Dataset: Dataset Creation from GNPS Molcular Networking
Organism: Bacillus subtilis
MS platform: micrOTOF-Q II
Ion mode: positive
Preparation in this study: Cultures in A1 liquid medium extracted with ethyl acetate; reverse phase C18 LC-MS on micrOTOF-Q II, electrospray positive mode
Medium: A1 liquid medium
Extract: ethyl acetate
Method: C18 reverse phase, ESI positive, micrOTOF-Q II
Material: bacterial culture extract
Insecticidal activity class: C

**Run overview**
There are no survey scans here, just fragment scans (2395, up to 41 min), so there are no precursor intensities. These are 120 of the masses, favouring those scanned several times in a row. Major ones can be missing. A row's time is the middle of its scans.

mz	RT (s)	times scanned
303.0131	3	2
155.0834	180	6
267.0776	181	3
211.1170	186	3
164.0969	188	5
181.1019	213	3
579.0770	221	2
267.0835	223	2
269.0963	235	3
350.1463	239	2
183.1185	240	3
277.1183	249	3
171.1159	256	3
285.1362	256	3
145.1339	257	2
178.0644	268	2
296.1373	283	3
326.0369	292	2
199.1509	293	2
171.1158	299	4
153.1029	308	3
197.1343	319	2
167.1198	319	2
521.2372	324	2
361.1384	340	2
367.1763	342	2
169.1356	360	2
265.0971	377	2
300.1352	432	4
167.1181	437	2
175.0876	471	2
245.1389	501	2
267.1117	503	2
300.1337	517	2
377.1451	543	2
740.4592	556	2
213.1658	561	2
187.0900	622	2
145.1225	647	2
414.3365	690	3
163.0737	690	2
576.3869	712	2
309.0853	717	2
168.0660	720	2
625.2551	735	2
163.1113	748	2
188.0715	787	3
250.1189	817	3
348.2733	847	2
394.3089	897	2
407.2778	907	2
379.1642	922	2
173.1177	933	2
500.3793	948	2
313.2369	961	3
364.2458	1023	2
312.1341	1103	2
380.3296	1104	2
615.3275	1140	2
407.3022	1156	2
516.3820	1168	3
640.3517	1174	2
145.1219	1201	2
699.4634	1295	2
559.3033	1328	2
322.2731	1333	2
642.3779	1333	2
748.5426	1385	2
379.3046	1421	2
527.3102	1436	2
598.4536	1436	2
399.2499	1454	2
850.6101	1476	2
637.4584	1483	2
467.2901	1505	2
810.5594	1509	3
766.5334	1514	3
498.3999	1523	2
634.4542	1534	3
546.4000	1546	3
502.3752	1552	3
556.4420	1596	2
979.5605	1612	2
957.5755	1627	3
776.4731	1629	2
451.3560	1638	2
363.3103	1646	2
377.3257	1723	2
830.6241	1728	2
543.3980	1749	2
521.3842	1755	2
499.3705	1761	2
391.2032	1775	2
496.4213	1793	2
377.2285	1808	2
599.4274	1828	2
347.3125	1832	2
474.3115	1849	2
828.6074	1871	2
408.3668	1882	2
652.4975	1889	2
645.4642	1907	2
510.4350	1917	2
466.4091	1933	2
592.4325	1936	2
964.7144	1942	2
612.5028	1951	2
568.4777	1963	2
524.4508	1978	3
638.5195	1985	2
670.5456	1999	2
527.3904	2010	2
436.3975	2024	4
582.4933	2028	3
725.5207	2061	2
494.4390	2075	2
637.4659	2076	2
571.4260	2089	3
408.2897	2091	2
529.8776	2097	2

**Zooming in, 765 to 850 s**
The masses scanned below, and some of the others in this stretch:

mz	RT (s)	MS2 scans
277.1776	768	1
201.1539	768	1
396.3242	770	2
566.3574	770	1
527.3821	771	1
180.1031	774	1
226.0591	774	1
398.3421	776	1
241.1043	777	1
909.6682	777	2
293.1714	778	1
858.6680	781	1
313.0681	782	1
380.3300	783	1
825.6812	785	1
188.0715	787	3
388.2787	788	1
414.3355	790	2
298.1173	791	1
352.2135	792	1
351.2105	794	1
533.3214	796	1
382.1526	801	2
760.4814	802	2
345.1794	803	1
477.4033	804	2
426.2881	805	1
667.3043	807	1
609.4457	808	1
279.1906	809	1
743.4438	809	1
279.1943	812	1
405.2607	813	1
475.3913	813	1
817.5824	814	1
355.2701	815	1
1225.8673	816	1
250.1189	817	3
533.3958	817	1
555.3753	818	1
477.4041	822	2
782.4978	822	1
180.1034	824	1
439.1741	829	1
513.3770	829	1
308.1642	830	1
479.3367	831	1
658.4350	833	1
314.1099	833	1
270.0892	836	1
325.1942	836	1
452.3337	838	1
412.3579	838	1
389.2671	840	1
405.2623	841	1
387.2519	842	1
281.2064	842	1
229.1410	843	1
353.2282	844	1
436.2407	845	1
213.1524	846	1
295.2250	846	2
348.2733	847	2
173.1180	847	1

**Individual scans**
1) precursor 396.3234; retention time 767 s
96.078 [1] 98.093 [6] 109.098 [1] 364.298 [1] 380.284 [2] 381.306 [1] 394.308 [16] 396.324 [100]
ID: Ion formula probably C27H42NO+. A better scan would help confirm this.

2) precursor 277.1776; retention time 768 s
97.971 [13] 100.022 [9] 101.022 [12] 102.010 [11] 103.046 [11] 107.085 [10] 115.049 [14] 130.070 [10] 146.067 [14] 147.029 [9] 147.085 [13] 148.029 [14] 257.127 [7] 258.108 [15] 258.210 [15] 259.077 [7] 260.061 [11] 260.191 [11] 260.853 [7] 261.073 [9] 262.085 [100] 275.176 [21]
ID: No formula scored well. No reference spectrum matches.

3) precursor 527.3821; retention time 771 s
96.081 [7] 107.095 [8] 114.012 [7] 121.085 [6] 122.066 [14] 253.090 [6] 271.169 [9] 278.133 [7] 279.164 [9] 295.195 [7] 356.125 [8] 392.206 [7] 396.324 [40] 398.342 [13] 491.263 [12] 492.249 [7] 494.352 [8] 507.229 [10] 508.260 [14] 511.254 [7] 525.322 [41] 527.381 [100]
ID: Low-mass fragments fit 96.081 C6H10N+. No formula scored well. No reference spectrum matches.

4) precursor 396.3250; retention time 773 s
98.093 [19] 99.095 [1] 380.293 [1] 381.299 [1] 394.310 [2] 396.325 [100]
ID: The ion is C27H42NO+.

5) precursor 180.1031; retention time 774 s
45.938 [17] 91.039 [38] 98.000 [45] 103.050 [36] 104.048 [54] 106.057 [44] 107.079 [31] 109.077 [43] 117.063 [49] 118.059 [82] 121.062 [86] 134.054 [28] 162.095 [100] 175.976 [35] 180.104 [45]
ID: Low-mass fragments fit 109.077 C6H9N2+. No formula scored well. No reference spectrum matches.

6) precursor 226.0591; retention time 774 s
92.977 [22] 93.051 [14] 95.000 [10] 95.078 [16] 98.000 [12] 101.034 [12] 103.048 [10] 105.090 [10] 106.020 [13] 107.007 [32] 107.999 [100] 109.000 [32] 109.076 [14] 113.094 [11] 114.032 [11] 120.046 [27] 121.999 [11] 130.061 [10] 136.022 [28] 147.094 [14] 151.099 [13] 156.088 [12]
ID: Low-mass fragments fit 103.048 C3H7N2O2+. No formula scored well. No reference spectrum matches.

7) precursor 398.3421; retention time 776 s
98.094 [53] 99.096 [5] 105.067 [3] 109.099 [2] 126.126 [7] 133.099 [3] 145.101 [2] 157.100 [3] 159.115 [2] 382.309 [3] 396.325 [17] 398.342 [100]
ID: The ion is C27H44NO+.

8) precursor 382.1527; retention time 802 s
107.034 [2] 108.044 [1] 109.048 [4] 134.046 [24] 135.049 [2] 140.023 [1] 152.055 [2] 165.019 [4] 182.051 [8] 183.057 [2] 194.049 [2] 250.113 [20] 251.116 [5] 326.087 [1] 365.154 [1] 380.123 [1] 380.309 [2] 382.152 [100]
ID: [M+H]+ of C16H23N5O4S, probably CSc1nc(NCC=C(C)C)c2ncn(C3OC(CO)C(O)C3O)c2n1.
Candidates for C16H23N5O4S [M+H]+, with the chance of each:
  0.71 CSc1nc(NCC=C(C)C)c2ncn(C3OC(CO)C(O)C3O)c2n1
  0.29 not listed

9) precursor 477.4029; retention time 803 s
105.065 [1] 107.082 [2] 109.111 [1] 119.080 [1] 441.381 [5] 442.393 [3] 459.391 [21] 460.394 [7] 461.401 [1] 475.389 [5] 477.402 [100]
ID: Ion C29H53N2O3+, likely [M+H]+ of C29H52N2O3; structure open.
Candidates for C29H52N2O3 [M+H]+, with the chance of each:
  0.13 Xestospongin b, CC1CN2CCCC3CCCCCCC4CCN5CCCC(O)(CCCCCCC1OC32)C5O4
  0.08 CC12OC3CCCCCCC4(O)CCCN5CCC(CCCCCCC1CCCN2CC3)OC54
  0.79 not listed

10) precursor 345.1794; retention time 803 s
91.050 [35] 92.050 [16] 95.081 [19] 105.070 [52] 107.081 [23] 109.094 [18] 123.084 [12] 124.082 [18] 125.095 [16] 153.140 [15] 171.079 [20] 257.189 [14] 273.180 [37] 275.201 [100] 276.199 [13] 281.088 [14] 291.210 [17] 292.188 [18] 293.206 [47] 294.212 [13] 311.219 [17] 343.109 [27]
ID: Low-mass fragments fit 92.050 C6H6N+. No formula scored well. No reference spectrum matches.

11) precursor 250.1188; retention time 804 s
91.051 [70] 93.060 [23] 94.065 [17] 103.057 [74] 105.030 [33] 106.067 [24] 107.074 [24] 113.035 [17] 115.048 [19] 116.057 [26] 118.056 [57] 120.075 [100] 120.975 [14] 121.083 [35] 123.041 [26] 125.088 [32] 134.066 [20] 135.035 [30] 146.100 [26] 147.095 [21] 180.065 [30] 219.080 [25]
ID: Low-mass fragments fit 94.065 C6H8N+. No formula scored well. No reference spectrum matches.

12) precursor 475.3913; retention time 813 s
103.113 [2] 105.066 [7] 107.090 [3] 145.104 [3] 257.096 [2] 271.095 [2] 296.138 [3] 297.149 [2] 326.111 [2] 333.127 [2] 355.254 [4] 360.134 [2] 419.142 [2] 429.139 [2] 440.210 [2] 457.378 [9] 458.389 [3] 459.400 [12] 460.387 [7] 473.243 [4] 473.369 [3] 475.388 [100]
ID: Mass differences fit H2O to 457.378. No formula scored well. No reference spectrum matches.

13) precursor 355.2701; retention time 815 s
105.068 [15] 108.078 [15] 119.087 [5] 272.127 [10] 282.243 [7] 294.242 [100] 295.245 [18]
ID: Tentative formulas, best first: C18H35N4O3+ 0.28. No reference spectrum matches.

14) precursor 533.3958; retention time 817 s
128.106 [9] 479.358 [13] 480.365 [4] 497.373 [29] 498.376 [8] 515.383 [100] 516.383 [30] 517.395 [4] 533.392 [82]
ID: Ion C31H53N2O5+, likely [M+H]+ of C31H52N2O5; structure open.
Candidates for C31H52N2O5 [M+H]+, with the chance of each:
  0.19 CC(=O)NCCCCCNC(=O)CCC(C)C1CCC2C3C(=O)CC4CC(O)CCC4(C)C3CC(O)C12C (in silico)
  0.81 not listed

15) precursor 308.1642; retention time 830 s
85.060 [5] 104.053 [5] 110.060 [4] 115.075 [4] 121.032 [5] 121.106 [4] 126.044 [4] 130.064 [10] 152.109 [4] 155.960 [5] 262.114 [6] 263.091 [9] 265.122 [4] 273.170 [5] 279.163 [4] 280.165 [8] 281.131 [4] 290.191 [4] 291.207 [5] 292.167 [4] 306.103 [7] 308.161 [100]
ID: Mass differences fit CO to 280.165. Tentative formulas, best first: C20H22NO2+ 0.67. If right, neutral C20H21NO2, [M+H]+. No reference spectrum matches.

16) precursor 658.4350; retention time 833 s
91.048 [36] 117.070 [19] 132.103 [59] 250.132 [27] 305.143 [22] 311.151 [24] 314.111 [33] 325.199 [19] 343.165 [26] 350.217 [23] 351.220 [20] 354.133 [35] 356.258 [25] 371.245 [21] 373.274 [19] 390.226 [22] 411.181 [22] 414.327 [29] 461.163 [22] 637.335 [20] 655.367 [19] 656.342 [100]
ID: Low-mass fragments fit 132.103 C6H14NO2+, 117.070 C9H9+. No formula scored well. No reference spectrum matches.

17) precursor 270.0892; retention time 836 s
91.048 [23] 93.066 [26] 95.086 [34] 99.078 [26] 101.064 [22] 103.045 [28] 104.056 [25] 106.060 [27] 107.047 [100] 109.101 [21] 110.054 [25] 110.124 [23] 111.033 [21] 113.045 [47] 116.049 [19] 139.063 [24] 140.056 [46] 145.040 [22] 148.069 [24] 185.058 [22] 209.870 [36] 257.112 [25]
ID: Low-mass fragments fit 116.049 C8H6N+, 109.101 C8H13+, 95.086 C7H11+. No formula scored well. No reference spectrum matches.

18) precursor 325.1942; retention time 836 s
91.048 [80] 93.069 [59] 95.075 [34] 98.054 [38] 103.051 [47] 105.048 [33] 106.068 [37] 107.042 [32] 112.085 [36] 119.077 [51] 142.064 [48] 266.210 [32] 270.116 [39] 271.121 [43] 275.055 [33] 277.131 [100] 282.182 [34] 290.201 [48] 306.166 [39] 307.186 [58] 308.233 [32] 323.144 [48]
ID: Tentative formulas, best first: C20H25N2O2+ 0.11. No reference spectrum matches.

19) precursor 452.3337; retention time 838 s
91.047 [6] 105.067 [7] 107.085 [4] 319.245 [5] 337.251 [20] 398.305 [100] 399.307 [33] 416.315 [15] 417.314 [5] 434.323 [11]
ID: Assigned product ions: 398.305 C26H40NO2+, 337.251 C24H33O+. Ion C26H46NO5+, likely [M+H]+ of C26H45NO5; structure open.

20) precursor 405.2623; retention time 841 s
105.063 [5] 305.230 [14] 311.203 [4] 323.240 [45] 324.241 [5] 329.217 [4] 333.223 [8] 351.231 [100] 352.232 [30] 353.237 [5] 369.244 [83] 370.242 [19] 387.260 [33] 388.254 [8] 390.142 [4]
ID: Ion C24H37O5+, likely [M+H]+ of C24H36O5; structure open.

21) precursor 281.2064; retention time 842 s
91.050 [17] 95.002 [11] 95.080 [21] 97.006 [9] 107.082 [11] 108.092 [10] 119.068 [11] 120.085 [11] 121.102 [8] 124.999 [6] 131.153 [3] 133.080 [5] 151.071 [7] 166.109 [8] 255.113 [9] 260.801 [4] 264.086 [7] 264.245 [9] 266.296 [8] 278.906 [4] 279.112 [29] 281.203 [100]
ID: Low-mass fragments fit 131.153 C7H19N2+, 121.102 C9H13+. No formula scored well. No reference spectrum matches.

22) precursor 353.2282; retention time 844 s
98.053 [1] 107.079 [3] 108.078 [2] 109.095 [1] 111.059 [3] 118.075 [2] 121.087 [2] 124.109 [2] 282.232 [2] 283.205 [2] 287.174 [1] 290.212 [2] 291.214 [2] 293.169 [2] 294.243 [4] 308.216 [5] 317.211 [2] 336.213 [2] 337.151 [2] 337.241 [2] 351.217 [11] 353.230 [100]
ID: The ion is C18H34NaO5+. Another ion of the same compound would help confirm this.

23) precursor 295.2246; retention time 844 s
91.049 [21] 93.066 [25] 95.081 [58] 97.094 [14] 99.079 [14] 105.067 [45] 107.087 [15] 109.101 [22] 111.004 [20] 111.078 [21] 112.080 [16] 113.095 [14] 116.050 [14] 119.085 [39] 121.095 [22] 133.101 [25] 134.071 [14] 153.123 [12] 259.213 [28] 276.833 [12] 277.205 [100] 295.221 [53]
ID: No formula scored well. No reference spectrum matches.

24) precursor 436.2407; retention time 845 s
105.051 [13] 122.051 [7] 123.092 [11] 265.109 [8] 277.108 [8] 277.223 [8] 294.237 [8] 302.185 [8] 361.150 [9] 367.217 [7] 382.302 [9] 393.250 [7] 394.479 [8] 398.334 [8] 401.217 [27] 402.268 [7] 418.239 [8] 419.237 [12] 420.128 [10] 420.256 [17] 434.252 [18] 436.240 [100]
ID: Low-mass fragments fit 123.092 C7H11N2+. No formula scored well. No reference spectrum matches.

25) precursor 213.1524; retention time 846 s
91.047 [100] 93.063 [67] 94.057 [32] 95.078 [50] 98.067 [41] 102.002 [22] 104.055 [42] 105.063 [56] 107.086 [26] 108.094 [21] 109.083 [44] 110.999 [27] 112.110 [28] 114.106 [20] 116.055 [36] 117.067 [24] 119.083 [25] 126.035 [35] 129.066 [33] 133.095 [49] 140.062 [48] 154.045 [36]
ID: No formula scored well. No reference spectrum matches.

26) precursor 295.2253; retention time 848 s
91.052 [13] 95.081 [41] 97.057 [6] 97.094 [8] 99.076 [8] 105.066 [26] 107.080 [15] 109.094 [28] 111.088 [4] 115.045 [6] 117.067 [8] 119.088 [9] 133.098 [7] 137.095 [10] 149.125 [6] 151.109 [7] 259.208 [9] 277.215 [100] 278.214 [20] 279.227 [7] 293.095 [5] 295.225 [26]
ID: Mass differences fit H2O to 277.215. Ion formula probably C18H31O3+. Much of the strong signal is not assigned to this ion.

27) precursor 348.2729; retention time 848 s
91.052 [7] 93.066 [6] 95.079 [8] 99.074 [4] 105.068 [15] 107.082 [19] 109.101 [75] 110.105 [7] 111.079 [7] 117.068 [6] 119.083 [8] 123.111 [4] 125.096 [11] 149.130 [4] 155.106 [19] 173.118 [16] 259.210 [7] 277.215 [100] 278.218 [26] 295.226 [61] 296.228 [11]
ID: Peaks explained: 295.226 C18H31O3+, 277.215 C18H29O2+, 155.106 C9H15O2+, 109.101 C8H13+. Ion C18H38NO5+, likely [M+NH4]+ of C18H34O5; structure open.

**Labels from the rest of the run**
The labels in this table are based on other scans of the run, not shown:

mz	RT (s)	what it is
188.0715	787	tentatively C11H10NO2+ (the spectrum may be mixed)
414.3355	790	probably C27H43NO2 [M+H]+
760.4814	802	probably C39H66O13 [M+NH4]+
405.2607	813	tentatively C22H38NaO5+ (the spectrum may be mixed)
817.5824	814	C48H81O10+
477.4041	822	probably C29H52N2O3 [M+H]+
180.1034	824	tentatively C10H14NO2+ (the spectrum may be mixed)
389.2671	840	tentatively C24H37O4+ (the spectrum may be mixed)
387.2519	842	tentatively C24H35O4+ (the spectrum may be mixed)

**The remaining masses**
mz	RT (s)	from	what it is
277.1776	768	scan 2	no label
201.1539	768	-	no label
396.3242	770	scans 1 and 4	tentatively C27H42NO+
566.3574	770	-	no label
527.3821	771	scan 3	no label
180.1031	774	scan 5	no label
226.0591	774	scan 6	no label
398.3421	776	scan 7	probably C27H44NO+
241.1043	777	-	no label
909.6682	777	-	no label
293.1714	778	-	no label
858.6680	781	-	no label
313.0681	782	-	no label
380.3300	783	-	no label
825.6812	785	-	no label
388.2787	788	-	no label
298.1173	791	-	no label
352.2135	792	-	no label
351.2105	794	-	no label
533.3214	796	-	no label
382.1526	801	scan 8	likely CSc1nc(NCC=C(C)C)c2ncn(C3OC(CO)C(O)C3O)c2n1, C16H23N5O4S [M+H]+
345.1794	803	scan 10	no label
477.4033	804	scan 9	probably C29H52N2O3 [M+H]+
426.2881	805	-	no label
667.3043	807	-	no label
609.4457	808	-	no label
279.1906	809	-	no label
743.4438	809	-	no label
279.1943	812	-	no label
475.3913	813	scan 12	no label
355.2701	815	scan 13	no label
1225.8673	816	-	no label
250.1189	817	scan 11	no label
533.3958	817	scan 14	probably C31H52N2O5 [M+H]+
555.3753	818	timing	probably [M+Na]+ of the molecule that gives 533.3958 (C31H52N2O5)
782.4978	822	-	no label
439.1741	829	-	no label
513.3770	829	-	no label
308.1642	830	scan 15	no label
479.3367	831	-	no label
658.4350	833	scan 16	no label
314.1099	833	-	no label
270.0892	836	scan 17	no label
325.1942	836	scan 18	no label
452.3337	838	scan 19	probably C26H45NO5 [M+H]+
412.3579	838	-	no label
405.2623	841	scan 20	probably C24H36O5 [M+H]+
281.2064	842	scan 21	no label
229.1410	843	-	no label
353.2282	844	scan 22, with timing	probably [M+Na]+ of the molecule that gives 348.2733 (C18H34O5)
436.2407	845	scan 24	no label
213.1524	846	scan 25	no label
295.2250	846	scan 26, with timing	probably [M+H-2H2O]+ of the molecule that gives 348.2733 (C18H34O5)
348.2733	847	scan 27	probably C18H34O5 [M+NH4]+
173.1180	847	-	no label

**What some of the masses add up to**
- At 817 s, 2 masses probably come from one molecule, C31H52N2O5: 533.3958 [M+H]+ and 555.3753 [M+Na]+.
- At 847 s, 3 masses probably come from one molecule, C18H34O5: 348.2733 [M+NH4]+, 353.2282 [M+Na]+ and 295.2250 [M+H-2H2O]+.